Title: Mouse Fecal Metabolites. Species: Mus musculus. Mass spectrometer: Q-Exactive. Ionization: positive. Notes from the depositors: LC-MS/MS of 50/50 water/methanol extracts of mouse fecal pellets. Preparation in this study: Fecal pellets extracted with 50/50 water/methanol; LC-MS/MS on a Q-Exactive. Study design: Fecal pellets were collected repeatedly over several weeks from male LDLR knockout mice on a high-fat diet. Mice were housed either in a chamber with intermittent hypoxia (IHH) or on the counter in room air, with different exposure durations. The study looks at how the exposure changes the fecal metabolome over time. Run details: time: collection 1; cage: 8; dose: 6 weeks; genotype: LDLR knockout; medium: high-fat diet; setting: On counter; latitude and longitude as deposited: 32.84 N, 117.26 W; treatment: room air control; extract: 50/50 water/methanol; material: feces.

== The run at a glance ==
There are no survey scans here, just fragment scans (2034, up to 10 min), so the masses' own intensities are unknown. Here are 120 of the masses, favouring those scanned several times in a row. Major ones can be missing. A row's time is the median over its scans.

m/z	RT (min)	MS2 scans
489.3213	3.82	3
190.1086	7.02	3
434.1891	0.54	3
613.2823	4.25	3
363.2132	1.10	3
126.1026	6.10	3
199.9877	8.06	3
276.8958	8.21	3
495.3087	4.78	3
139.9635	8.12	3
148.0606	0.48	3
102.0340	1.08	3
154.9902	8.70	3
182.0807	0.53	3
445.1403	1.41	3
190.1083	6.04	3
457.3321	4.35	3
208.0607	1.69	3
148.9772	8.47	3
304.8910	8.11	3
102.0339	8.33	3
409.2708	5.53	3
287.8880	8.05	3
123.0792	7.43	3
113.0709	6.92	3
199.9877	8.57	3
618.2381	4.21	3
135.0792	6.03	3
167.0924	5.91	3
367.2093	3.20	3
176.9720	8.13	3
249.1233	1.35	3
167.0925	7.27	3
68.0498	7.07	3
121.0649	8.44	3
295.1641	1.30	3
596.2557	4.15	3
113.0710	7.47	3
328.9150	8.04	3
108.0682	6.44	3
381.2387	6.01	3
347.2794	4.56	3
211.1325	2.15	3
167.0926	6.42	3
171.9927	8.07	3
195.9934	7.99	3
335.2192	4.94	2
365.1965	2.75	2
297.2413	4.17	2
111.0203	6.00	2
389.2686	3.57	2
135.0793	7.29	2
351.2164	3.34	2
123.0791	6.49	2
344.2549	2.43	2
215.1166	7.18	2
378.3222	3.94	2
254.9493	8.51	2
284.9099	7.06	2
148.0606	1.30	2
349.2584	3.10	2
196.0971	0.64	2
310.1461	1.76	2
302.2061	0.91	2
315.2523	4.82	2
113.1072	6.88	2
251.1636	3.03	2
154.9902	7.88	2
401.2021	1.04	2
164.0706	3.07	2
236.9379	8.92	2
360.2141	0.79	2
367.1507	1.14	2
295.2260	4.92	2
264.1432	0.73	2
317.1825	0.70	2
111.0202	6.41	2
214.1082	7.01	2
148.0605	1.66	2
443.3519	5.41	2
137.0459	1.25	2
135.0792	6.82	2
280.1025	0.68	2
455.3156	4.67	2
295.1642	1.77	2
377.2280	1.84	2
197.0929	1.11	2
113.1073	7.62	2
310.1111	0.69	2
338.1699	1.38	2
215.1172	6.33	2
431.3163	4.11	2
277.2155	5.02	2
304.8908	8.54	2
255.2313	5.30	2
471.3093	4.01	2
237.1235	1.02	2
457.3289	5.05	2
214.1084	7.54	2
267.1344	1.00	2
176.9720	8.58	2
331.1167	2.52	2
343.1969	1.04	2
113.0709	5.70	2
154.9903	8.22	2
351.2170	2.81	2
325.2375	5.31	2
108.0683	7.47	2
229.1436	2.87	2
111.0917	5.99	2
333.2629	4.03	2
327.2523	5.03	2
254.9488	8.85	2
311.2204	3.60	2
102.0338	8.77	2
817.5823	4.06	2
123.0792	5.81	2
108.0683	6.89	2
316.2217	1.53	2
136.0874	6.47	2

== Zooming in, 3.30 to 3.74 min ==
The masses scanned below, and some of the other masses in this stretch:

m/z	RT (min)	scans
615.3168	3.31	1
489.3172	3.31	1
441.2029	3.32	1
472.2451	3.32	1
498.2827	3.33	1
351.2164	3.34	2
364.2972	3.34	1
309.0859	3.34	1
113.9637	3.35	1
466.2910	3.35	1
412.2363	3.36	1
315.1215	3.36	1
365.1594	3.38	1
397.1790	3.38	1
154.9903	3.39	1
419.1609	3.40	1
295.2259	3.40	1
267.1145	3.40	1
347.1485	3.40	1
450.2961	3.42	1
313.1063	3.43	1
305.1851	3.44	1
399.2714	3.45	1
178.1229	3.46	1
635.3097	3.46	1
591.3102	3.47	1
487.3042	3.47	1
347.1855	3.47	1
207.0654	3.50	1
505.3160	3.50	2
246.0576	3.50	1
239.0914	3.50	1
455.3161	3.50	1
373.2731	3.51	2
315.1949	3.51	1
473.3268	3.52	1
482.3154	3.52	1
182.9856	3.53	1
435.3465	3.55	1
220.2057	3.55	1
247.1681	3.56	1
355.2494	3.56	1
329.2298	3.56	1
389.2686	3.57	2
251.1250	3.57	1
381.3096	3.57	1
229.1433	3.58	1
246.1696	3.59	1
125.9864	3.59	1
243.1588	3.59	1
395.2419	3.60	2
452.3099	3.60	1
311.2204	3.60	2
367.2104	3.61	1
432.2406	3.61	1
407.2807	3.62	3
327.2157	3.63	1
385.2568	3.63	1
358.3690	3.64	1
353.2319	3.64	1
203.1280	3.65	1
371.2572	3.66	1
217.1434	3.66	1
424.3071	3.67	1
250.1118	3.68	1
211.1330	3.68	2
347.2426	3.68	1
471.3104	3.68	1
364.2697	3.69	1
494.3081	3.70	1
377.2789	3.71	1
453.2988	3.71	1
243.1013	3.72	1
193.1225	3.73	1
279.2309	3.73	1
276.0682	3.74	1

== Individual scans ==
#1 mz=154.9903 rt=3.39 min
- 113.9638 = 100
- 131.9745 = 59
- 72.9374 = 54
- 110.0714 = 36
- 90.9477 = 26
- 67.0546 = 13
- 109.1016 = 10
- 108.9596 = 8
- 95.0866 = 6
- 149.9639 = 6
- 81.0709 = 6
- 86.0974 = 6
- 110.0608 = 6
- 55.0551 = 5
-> Probably not a sample metabolite as such: iron adduct ion, FeC4H7N2O+. Confidence 0.95.

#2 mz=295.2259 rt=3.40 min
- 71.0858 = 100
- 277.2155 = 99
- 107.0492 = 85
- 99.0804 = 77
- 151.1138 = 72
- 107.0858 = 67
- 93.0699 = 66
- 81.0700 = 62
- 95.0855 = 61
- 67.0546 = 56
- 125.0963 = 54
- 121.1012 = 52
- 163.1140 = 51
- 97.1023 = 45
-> Precursor loses H2O to 277.2155. Fragments with one fitting formula: 121.1012 C9H13+, 107.0858 C8H11+, 97.1023 C7H13+, 95.0855 C7H11+, 93.0699 C7H9+, 81.0700 C6H9+, 71.0858 C5H11+, 67.0546 C5H7+. No confident formula. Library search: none.

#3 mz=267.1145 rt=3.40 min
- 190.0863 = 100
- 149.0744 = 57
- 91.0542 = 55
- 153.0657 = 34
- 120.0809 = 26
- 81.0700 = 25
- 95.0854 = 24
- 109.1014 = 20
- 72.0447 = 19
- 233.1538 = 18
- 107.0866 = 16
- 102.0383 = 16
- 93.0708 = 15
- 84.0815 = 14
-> [M+H]+ of C13H18N2O2S, probably 3-[(2-phenylacetyl)amino]-N-(2-sulfanylethyl)propanamide, O=C(CCNC(=O)Cc1ccccc1)NCCS. Confidence 0.74.
Assigned peaks:
72.0447: C3H6NO+ (loss of C10H13NOS)
81.0700: C6H9+ (loss of C7H10N2O2S)
84.0815: C5H10N+ (loss of C8H9NO2S)
91.0542: C7H7+ benzyl/tropylium
93.0708: C7H9+ (piece *Cc1ccccc1)
95.0854: C7H11+ (loss of C6H8N2O2S)
102.0383: C4H8NS+ (loss of C9H11NO2)
107.0866: C8H11+ (loss of C5H8N2O2S)
109.1014: C8H13+ (loss of C5H6N2O2S)
120.0809: C8H10N+ (loss of C5H9NO2S)
149.0744: C5H13N2OS+ (piece *NCCC(=O)NCCS)
153.0657: C7H9N2O2+ (loss of C6H10S)
190.0863: C11H12NO2+ (piece *C(=O)CCNC(=O)Cc1ccccc1)
Ranked candidates for C13H18N2O2S [M+H]+:
3-[(2-phenylacetyl)amino]-N-(2-sulfanylethyl)propanamide, O=C(CCNC(=O)Cc1ccccc1)NCCS, p=74%
not listed, p=26%

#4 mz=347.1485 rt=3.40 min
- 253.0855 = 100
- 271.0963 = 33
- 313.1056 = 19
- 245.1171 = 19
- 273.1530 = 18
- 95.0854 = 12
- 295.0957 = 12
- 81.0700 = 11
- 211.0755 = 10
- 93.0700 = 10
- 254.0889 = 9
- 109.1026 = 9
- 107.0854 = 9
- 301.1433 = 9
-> Ion C19H23O6+, likely [M+H]+ of C19H22O6; structure open. Confidence 0.78.
Assigned peaks:
81.0700: C6H9+
93.0700: C7H9+
95.0854: C7H11+
107.0854: C8H11+
109.1026: C8H13+
211.0755: C14H11O2+ (loss of C5H12O4)
245.1171: C15H17O3+ (loss of C4H6O3)
253.0855: C16H13O3+
271.0963: C16H15O4+ (loss of C3H8O2)
295.0957: C18H15O4+
301.1433: C18H21O4+ (loss of CH2O2)
313.1056: C18H17O5+

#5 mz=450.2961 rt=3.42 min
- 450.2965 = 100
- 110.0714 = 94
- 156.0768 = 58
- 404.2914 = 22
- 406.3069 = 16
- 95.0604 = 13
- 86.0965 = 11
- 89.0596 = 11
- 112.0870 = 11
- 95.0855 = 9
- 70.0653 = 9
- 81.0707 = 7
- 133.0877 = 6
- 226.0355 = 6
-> Composition C24H40N3O5+; not identified further. Confidence 0.93. Likely class: Carboxylic acids and derivatives. A better scan would help confirm this.
Assigned peaks:
70.0653: C4H8N+
81.0707: C6H9+
86.0965: C5H12N+
95.0604: C5H7N2+
95.0855: C7H11+
110.0714: C5H8N3+
112.0870: C5H10N3+
156.0768: C6H10N3O2+
404.2914: C23H38N3O3+ (loss of CH2O2)
406.3069: C23H40N3O3+ (loss of CO2)
450.2965: C24H40N3O5+ precursor

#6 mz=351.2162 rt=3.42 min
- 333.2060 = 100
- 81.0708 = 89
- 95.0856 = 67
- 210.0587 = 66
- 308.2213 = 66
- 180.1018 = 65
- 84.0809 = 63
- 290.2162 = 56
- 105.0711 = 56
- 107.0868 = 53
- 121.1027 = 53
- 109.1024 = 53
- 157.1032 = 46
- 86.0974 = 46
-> Precursor loses H2O to 333.2060. Fragments with one fitting formula: 109.1024 C8H13+, 107.0868 C8H11+, 105.0711 C8H9+, 95.0856 C7H11+, 86.0974 C5H12N+, 84.0809 C5H10N+, 81.0708 C6H9+. No confident formula. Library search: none.

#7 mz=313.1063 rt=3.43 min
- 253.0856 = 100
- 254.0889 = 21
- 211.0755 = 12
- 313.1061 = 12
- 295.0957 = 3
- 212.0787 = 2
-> Best ion formula, uncertain: C18H17O5+. Confidence 0.63.
Assigned peaks:
211.0755: C14H11O2+ (loss of C4H6O3)
253.0856: C16H13O3+ (loss of C2H4O2)
313.1061: C18H17O5+ precursor
Ranked candidates for C18H16O5 [M+H]+:
Combretastatin D-1, O=C1CCc2ccc(O)c(c2)Oc2ccc(cc2)C2OC2CO1, p=26%
O=C1CCc2ccc(O)c(c2)Oc2cccc(c2)C2OC2CO1, p=4%
not listed, p=70%

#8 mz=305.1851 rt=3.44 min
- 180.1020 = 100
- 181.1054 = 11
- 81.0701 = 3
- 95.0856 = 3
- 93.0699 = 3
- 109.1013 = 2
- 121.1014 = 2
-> Tentative formulas, best first: C17H25N2O3+, score 0.32. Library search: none.

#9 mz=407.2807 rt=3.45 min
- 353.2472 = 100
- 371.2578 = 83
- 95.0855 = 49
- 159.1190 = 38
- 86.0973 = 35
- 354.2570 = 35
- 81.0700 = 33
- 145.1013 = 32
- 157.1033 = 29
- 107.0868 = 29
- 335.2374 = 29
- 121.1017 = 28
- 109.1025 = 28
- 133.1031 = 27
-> Precursor loses 2 H2O to 371.2578, 3 H2O to 353.2472. Fragments with one fitting formula: 145.1013 C11H13+, 121.1017 C9H13+, 109.1025 C8H13+, 107.0868 C8H11+, 95.0855 C7H11+, 86.0973 C5H12N+, 81.0700 C6H9+. No confident formula. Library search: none.

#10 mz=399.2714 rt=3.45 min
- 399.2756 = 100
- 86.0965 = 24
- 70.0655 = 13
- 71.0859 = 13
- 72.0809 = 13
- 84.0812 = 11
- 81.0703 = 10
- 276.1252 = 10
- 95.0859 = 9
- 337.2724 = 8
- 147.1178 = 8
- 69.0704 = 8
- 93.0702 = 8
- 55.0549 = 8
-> Fragments with one fitting formula: 147.1178 C11H15+, 95.0859 C7H11+, 93.0702 C7H9+, 86.0965 C5H12N+, 84.0812 C5H10N+, 81.0703 C6H9+, 72.0809 C4H10N+, 71.0859 C5H11+, 70.0655 C4H8N+, 69.0704 C5H9+, 55.0549 C4H7+. No confident formula. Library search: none.

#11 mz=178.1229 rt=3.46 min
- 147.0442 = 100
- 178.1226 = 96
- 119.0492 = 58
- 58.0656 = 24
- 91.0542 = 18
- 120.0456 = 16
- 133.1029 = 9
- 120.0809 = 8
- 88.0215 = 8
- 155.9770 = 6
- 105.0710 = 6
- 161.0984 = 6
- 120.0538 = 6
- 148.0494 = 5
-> Composition C11H16NO+; not identified further. Confidence 1.00.
Assigned peaks:
58.0656: C3H8N+ (loss of C8H8O)
91.0542: C7H7+ (loss of C4H9NO)
105.0710: C8H9+ (loss of C3H7NO)
119.0492: C8H7O+ (loss of C3H9N)
120.0456: C7H6NO+ (loss of C4H10)
120.0809: C8H10N+ (loss of C3H6O)
178.1226: C11H16NO+ precursor
Ranked candidates for C11H16NO [M]+:
(2-formylphenyl)methyl-trimethylazanium, C[N+](C)(C)Cc1ccccc1C=O, p=31%
trimethyl(phenacyl)azanium, C[N+](C)(C)CC(=O)c1ccccc1, p=18%
(3-formylphenyl)methyl-trimethylazanium, C[N+](C)(C)Cc1cccc(C=O)c1, p=11%
not listed, p=40%

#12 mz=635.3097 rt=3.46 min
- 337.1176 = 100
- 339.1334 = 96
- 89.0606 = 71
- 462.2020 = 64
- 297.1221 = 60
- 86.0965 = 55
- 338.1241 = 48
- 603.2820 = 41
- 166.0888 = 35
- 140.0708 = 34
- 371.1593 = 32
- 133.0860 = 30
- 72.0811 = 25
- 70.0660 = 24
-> Ion C34H43N4O8+, likely [M+H]+ of C34H42N4O8; structure open. Confidence 0.88. Likely class: Tetrapyrroles and derivatives.
Assigned peaks:
70.0660: C4H8N+
72.0811: C4H10N+
86.0965: C5H12N+
140.0708: C7H10NO2+
297.1221: C17H17N2O3+
337.1176: C19H17N2O4+
338.1241: C16H20NO7+
339.1334: C19H19N2O4+
462.2020: C26H28N3O5+ (loss of C8H15NO3)
603.2820: C33H39N4O7+ (loss of CH4O)
Ranked candidates for C34H42N4O8 [M+H]+:
CCC1=C(C)C(Cc2[nH]c(C3c4[nH]c(CC5NC(=O)C(C)=C5CCO)c(C)c4C(=O)C3C(=O)OC)c(CCC(=O)O)c2C)NC1=O (in silico), p=12%
not listed, p=88%

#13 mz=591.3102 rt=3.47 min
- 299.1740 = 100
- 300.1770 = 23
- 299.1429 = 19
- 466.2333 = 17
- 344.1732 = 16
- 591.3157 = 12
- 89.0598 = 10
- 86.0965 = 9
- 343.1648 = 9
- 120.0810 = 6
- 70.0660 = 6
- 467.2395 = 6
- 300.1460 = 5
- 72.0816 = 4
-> Fragments with one fitting formula: 120.0810 C8H10N+, 89.0598 C4H9O2+, 86.0965 C5H12N+, 70.0660 C4H8N+. No confident formula. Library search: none.

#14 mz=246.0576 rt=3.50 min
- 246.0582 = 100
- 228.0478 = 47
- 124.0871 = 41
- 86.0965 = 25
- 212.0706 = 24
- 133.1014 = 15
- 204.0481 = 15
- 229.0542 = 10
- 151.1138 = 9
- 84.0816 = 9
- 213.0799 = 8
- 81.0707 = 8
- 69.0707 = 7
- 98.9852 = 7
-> Ion C13H12NO2S+, likely [M+H]+ of C13H11NO2S; structure open.

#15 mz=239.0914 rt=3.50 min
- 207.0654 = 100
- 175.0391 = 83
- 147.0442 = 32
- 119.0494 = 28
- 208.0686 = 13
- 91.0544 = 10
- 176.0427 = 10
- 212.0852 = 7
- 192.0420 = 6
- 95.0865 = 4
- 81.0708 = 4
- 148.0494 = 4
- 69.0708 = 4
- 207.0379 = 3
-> [M+H]+ of C12H14O5, probably Methyl sinapate, COC(=O)C=Cc1cc(OC)c(O)c(OC)c1. Confidence 0.75. Likely class: Cinnamic acids and derivatives.
Assigned peaks:
81.0708: C6H9+ (loss of C6H6O5)
91.0544: C7H7+ benzyl/tropylium
95.0865: C7H11+ (loss of C5H4O5)
119.0494: C8H7O+ (loss of C4H8O4)
147.0442: C9H7O2+ coumaroyl acylium
175.0391: C10H7O3+
207.0654: C11H11O4+ (loss of CH4O)
Ranked candidates for C12H14O5 [M+H]+:
Methyl sinapate, COC(=O)C=Cc1cc(OC)c(O)c(OC)c1, p=75%
methyl 5-hydroxy-4-methoxy-2-(1-methoxyethenyl)benzoate, C=C(OC)c1cc(OC)c(O)cc1C(=O)OC, p=7%
not listed, p=18%

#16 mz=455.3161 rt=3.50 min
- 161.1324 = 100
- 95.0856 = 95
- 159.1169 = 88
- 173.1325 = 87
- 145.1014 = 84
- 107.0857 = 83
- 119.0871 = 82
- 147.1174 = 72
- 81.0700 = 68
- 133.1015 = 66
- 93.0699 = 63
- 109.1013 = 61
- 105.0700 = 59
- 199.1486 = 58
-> Fragments with one fitting formula: 173.1325 C13H17+, 161.1324 C12H17+, 159.1169 C12H15+, 147.1174 C11H15+, 145.1014 C11H13+, 133.1015 C10H13+, 109.1013 C8H13+, 107.0857 C8H11+, 105.0700 C8H9+, 95.0856 C7H11+, 93.0699 C7H9+, 81.0700 C6H9+. No confident formula. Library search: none.

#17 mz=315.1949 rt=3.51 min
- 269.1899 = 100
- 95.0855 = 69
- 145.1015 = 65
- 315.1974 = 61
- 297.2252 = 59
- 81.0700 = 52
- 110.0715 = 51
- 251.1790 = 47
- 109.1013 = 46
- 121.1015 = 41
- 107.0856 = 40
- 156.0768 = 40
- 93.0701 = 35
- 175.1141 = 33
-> Precursor loses CH2O2 to 269.1899, CH2O2 + H2O to 251.1790. Fragments with one fitting formula: 145.1015 C11H13+, 121.1015 C9H13+, 109.1013 C8H13+, 107.0856 C8H11+, 95.0855 C7H11+, 93.0701 C7H9+, 81.0700 C6H9+. No confident formula. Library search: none.

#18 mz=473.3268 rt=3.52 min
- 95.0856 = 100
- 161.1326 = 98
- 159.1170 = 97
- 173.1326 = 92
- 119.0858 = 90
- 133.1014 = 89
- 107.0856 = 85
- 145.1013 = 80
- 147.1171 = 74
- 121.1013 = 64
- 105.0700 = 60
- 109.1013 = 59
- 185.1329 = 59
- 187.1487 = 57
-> Fragments with one fitting formula: 173.1326 C13H17+, 161.1326 C12H17+, 159.1170 C12H15+, 147.1171 C11H15+, 145.1013 C11H13+, 133.1014 C10H13+, 121.1013 C9H13+, 119.0858 C9H11+, 109.1013 C8H13+, 107.0856 C8H11+, 105.0700 C8H9+, 95.0856 C7H11+. No confident formula. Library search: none.

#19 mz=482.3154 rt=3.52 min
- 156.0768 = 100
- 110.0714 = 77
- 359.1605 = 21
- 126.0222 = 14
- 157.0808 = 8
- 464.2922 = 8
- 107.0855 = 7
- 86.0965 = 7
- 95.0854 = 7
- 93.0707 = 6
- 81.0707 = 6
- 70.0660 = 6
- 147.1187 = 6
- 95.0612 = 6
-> Fragments with one fitting formula: 107.0855 C8H11+, 95.0854 C7H11+, 95.0612 C5H7N2+, 93.0707 C7H9+, 86.0965 C5H12N+, 81.0707 C6H9+, 70.0660 C4H8N+. No confident formula. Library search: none.

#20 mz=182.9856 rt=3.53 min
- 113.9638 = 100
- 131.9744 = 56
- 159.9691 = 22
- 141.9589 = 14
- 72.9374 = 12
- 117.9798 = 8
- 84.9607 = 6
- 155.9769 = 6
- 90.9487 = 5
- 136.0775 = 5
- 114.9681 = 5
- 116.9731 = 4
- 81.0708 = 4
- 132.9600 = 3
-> Reads as inorganic or metal-containing ion. Confidence 0.80.

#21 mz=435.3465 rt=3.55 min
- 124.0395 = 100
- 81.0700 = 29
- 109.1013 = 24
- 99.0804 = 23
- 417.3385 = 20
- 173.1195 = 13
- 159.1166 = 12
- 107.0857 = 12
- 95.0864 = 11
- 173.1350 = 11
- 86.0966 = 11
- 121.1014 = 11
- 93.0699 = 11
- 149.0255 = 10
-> Precursor loses H2O to 417.3385. Fragments with one fitting formula: 159.1166 C12H15+, 121.1014 C9H13+, 109.1013 C8H13+, 107.0857 C8H11+, 95.0864 C7H11+, 93.0699 C7H9+, 86.0966 C5H12N+, 81.0700 C6H9+. No confident formula. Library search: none.

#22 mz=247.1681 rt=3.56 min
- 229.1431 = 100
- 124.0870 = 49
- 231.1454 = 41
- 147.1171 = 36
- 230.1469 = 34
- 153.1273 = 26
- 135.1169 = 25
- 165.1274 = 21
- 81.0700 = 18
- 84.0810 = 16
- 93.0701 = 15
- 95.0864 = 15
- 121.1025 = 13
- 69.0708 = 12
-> Fragments with one fitting formula: 147.1171 C11H15+, 135.1169 C10H15+, 121.1025 C9H13+, 95.0864 C7H11+, 93.0701 C7H9+, 84.0810 C5H10N+, 81.0700 C6H9+, 69.0708 C5H9+. No confident formula. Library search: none.

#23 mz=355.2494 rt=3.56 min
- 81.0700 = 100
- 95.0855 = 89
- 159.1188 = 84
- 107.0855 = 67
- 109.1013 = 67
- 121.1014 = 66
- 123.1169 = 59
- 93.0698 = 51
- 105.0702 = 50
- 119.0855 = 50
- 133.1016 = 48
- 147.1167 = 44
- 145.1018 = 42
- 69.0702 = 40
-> Fragments with one fitting formula: 147.1167 C11H15+, 145.1018 C11H13+, 133.1016 C10H13+, 123.1169 C9H15+, 121.1014 C9H13+, 119.0855 C9H11+, 109.1013 C8H13+, 107.0855 C8H11+, 105.0702 C8H9+, 95.0855 C7H11+, 93.0698 C7H9+, 81.0700 C6H9+, 69.0702 C5H9+. No confident formula. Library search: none.

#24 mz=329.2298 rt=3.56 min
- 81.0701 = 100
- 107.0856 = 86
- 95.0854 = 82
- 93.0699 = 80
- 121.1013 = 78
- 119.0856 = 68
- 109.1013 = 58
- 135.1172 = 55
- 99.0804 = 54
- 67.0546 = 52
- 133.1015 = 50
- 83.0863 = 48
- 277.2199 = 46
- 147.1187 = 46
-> Fragments with one fitting formula: 135.1172 C10H15+, 133.1015 C10H13+, 121.1013 C9H13+, 119.0856 C9H11+, 109.1013 C8H13+, 107.0856 C8H11+, 95.0854 C7H11+, 93.0699 C7H9+, 83.0863 C6H11+, 81.0701 C6H9+, 67.0546 C5H7+. No confident formula. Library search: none.

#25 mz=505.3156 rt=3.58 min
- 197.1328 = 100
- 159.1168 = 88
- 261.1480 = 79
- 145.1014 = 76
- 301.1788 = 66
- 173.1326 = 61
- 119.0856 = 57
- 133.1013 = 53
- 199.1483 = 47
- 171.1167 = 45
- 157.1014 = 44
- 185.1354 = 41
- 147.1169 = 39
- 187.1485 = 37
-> Fragments with one fitting formula: 173.1326 C13H17+, 171.1167 C13H15+, 159.1168 C12H15+, 157.1014 C12H13+, 147.1169 C11H15+, 145.1014 C11H13+, 133.1013 C10H13+, 119.0856 C9H11+. No confident formula. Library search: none.

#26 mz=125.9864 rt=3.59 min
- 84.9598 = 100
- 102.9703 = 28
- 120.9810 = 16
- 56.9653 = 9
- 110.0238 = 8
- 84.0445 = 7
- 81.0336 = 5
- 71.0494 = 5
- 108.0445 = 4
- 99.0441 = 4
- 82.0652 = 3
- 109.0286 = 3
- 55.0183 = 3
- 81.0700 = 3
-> Probably not a sample metabolite as such: calcium adduct ion, CaC3H4NO2+. Confidence 0.65.

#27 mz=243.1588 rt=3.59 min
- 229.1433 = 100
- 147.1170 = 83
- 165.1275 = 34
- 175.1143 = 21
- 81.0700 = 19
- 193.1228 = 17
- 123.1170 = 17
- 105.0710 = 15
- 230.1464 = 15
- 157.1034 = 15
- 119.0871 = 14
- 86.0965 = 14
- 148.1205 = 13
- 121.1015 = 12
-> Fragments with one fitting formula: 123.1170 C9H15+, 121.1015 C9H13+, 86.0965 C5H12N+, 81.0700 C6H9+. No confident formula. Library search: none.

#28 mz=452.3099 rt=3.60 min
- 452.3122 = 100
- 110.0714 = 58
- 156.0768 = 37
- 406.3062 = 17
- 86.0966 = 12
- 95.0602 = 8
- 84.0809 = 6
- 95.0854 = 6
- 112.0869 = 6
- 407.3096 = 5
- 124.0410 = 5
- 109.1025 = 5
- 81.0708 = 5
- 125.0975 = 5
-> Ion C24H42N3O5+, likely [M+H]+ of C24H41N3O5; structure open. A better scan would help confirm this. Confidence 0.88.
Assigned peaks:
81.0708: C6H9+
84.0809: C5H10N+
86.0966: C5H12N+
95.0602: C5H7N2+
95.0854: C7H11+
109.1025: C8H13+
110.0714: C5H8N3+
112.0869: C5H10N3+
156.0768: C6H10N3O2+
406.3062: C23H40N3O3+ (loss of CH2O2)
452.3122: C24H42N3O5+ precursor
Ranked candidates for C24H41N3O5 [M+H]+:
O=C(O)CCCCCCCCCCCCCCCCC(=O)NC(Cc1cnc[nH]1)C(=O)O (in silico), p=10%
O=C(CCCCCCCC1OC1CCCCCCCCO)NC(Cc1cnc[nH]1)C(=O)O (in silico), p=3%
not listed, p=87%

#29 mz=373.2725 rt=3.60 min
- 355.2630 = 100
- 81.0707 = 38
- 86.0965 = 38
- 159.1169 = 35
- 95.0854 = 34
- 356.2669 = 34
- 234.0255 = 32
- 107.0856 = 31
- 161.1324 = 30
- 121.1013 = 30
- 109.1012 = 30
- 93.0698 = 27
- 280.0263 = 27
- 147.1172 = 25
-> Precursor loses H2O to 355.2630. Fragments with one fitting formula: 161.1324 C12H17+, 159.1169 C12H15+, 147.1172 C11H15+, 121.1013 C9H13+, 109.1012 C8H13+, 107.0856 C8H11+, 95.0854 C7H11+, 93.0698 C7H9+, 86.0965 C5H12N+, 81.0707 C6H9+. No confident formula. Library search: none.

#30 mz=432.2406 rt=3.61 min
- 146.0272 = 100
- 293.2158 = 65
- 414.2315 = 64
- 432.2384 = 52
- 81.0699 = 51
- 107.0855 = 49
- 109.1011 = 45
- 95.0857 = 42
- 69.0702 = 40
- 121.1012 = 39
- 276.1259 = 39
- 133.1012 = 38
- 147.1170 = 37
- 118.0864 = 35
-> Best ion formula, uncertain: C21H38NO6S+. Confidence 0.53.
Assigned peaks:
69.0702: C5H9+
81.0699: C6H9+
95.0857: C7H11+
107.0855: C8H11+
109.1011: C8H13+
118.0864: C5H12NO2+
121.1012: C9H13+
133.1012: C10H13+
146.0272: C5H8NO2S+
147.1170: C11H15+
276.1259: C12H22NO4S+ (loss of C9H16O2)
293.2158: C15H33O3S+ (loss of C6H5NO3)
414.2315: C21H36NO5S+ (loss of H2O)
432.2384: C21H38NO6S+ precursor

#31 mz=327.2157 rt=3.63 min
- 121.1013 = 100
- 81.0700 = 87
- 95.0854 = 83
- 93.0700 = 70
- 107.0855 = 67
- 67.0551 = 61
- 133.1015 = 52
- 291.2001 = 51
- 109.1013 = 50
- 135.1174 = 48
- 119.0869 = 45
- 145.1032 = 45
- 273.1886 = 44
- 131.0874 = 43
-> Fragments with one fitting formula: 135.1174 C10H15+, 133.1015 C10H13+, 121.1013 C9H13+, 119.0869 C9H11+, 109.1013 C8H13+, 107.0855 C8H11+, 95.0854 C7H11+, 93.0700 C7H9+, 81.0700 C6H9+, 67.0551 C5H7+. No confident formula. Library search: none.

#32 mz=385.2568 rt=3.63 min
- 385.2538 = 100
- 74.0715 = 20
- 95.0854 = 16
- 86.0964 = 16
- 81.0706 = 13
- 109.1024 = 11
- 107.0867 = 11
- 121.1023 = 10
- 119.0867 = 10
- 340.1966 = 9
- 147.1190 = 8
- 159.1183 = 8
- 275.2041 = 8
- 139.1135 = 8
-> Fragments with one fitting formula: 121.1023 C9H13+, 119.0867 C9H11+, 109.1024 C8H13+, 107.0867 C8H11+, 95.0854 C7H11+, 86.0964 C5H12N+, 81.0706 C6H9+, 74.0715 C2H8N3+. No confident formula. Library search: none.

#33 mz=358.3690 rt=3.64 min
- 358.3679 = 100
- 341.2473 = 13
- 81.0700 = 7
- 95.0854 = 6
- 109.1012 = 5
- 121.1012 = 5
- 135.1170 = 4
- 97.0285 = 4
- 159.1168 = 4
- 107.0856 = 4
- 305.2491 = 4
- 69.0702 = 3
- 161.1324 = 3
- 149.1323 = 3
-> Best ion formula, uncertain: C22H48NO2+. A better scan would help confirm this.

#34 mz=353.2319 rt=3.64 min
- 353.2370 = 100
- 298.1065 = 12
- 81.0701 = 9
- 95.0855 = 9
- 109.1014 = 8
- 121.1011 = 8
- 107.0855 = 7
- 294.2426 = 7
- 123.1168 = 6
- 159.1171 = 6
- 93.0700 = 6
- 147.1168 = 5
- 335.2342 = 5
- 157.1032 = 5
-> Fragments with one fitting formula: 159.1171 C12H15+, 147.1168 C11H15+, 123.1168 C9H15+, 121.1011 C9H13+, 109.1014 C8H13+, 107.0855 C8H11+, 95.0855 C7H11+, 93.0700 C7H9+, 81.0701 C6H9+. No confident formula. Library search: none.

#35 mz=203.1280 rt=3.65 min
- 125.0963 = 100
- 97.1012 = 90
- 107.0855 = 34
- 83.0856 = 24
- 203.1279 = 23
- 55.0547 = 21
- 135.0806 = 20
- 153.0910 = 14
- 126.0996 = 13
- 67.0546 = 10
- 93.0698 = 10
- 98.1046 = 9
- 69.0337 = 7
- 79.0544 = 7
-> Tentatively COC(=O)CCCCCCCC(=O)O (C10H18O4, [M+H]+). Confidence 0.66.
Assigned peaks:
55.0547: C4H7+ (loss of C6H12O4)
67.0546: C5H7+ (loss of C5H12O4)
69.0337: C4H5O+ (loss of C6H14O3)
79.0544: C6H7+
83.0856: C6H11+ (loss of C4H8O4)
93.0698: C7H9+
97.1012: C7H13+ (loss of C3H6O4)
107.0855: C8H11+
125.0963: C8H13O+ (loss of C2H6O3)
135.0806: C9H11O+
153.0910: C9H13O2+
203.1279: C10H19O4+ precursor
Ranked candidates for C10H18O4 [M+H]+:
COC(=O)CCCCCCCC(=O)O, p=66%
Sebacic acid, O=C(O)CCCCCCCCC(=O)O, p=9%
not listed, p=25%

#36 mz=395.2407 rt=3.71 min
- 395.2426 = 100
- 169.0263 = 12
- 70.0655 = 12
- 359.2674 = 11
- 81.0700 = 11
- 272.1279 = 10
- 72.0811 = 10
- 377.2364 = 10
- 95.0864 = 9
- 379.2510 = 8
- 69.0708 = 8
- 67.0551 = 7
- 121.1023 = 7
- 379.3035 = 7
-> Fragments with one fitting formula: 121.1023 C9H13+, 95.0864 C7H11+, 81.0700 C6H9+, 72.0811 C4H10N+, 70.0655 C4H8N+, 69.0708 C5H9+, 67.0551 C5H7+. No confident formula. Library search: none.

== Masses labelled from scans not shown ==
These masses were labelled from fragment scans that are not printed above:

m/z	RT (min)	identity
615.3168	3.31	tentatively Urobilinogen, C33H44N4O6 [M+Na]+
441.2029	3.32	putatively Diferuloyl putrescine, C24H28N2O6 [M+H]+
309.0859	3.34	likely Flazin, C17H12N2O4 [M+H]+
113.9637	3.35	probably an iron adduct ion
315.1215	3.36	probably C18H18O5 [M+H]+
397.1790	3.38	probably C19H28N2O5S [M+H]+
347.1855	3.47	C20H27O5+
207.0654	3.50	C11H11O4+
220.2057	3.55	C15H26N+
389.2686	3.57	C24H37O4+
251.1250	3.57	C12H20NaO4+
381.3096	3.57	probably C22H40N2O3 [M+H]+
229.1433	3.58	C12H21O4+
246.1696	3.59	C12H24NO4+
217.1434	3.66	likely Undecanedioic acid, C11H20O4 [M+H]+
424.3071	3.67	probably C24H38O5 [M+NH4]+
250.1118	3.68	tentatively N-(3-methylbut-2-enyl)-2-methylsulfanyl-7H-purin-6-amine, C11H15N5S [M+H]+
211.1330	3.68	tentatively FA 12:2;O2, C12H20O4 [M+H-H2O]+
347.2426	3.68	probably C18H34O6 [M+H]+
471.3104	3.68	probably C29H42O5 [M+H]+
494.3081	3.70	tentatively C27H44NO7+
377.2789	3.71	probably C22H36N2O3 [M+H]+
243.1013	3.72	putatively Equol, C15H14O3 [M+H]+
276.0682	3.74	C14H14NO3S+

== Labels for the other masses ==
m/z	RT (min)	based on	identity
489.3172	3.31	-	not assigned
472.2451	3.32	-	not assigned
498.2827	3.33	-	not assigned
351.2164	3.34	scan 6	not assigned
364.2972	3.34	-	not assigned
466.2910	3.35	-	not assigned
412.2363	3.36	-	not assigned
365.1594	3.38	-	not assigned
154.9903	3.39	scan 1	probably an iron adduct ion
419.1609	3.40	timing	probably [M+Na]+ of the molecule that gives 397.1790 (C19H28N2O5S)
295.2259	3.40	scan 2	not assigned
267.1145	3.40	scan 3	likely 3-[(2-phenylacetyl)amino]-N-(2-sulfanylethyl)propanamide, C13H18N2O2S [M+H]+
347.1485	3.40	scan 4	probably C19H22O6 [M+H]+
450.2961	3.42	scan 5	probably C24H40N3O5+
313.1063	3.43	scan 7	tentatively C18H17O5+
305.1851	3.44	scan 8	not assigned
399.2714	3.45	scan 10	not assigned
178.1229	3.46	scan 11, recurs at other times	C11H16NO+ (perhaps background, or a peak's tail)
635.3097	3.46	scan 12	probably C34H42N4O8 [M+H]+
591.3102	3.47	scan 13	not assigned
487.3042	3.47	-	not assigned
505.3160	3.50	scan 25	not assigned
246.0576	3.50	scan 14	probably C13H11NO2S [M+H]+
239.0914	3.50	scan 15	likely Methyl sinapate, C12H14O5 [M+H]+
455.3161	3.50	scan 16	not assigned
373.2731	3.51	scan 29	not assigned
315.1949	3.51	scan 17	not assigned
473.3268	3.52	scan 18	not assigned
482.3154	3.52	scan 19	not assigned
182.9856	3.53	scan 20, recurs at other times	probably an inorganic or metal-containing ion (perhaps background, or a peak's tail)
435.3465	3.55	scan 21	not assigned
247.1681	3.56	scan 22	not assigned
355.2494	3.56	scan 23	not assigned
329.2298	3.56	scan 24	not assigned
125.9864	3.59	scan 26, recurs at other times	probably a calcium adduct ion (perhaps background, or a peak's tail)
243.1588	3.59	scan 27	not assigned
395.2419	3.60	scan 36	not assigned
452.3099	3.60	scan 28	probably C24H41N3O5 [M+H]+
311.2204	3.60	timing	probably [M+H-2H2O]+ of the molecule that gives 347.2426 (C18H34O6)
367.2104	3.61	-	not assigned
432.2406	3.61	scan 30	tentatively C21H38NO6S+
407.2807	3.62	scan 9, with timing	probably [M+H]+ of the molecule that gives 424.3071 (C24H38O5)
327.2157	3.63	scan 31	not assigned
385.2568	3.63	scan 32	not assigned
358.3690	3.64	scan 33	tentatively C22H48NO2+
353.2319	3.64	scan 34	not assigned
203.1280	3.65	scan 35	tentatively COC(=O)CCCCCCCC(=O)O, C10H18O4 [M+H]+
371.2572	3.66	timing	probably [M+H-2H2O]+ of the molecule that gives 424.3071 (C24H38O5)
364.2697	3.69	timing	probably [M+NH4]+ of the molecule that gives 347.2426 (C18H34O6)
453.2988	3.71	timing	probably [M+H-H2O]+ of the molecule that gives 471.3104 (C29H42O5)
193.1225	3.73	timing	probably [M+H-2H2O]+ of the molecule that gives 211.1330 (tentatively FA 12:2;O2)
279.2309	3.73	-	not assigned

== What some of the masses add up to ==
- At 3.38 min, 2 masses probably come from one molecule, C19H28N2O5S: 397.1790 [M+H]+ and 419.1609 [M+Na]+.
- At 3.67 min, 3 masses probably come from one molecule, C24H38O5: 424.3071 [M+NH4]+, 407.2807 [M+H]+ and 371.2572 [M+H-2H2O]+.
- At 3.68 min, 2 masses probably come from one molecule, tentatively FA 12:2;O2 (C12H20O4): 211.1330 [M+H-H2O]+ and 193.1225 [M+H-2H2O]+.
- At 3.68 min, 3 masses probably come from one molecule, C18H34O6: 347.2426 [M+H]+, 364.2697 [M+NH4]+ and 311.2204 [M+H-2H2O]+.
- At 3.68 min, 2 masses probably come from one molecule, C29H42O5: 471.3104 [M+H]+ and 453.2988 [M+H-H2O]+.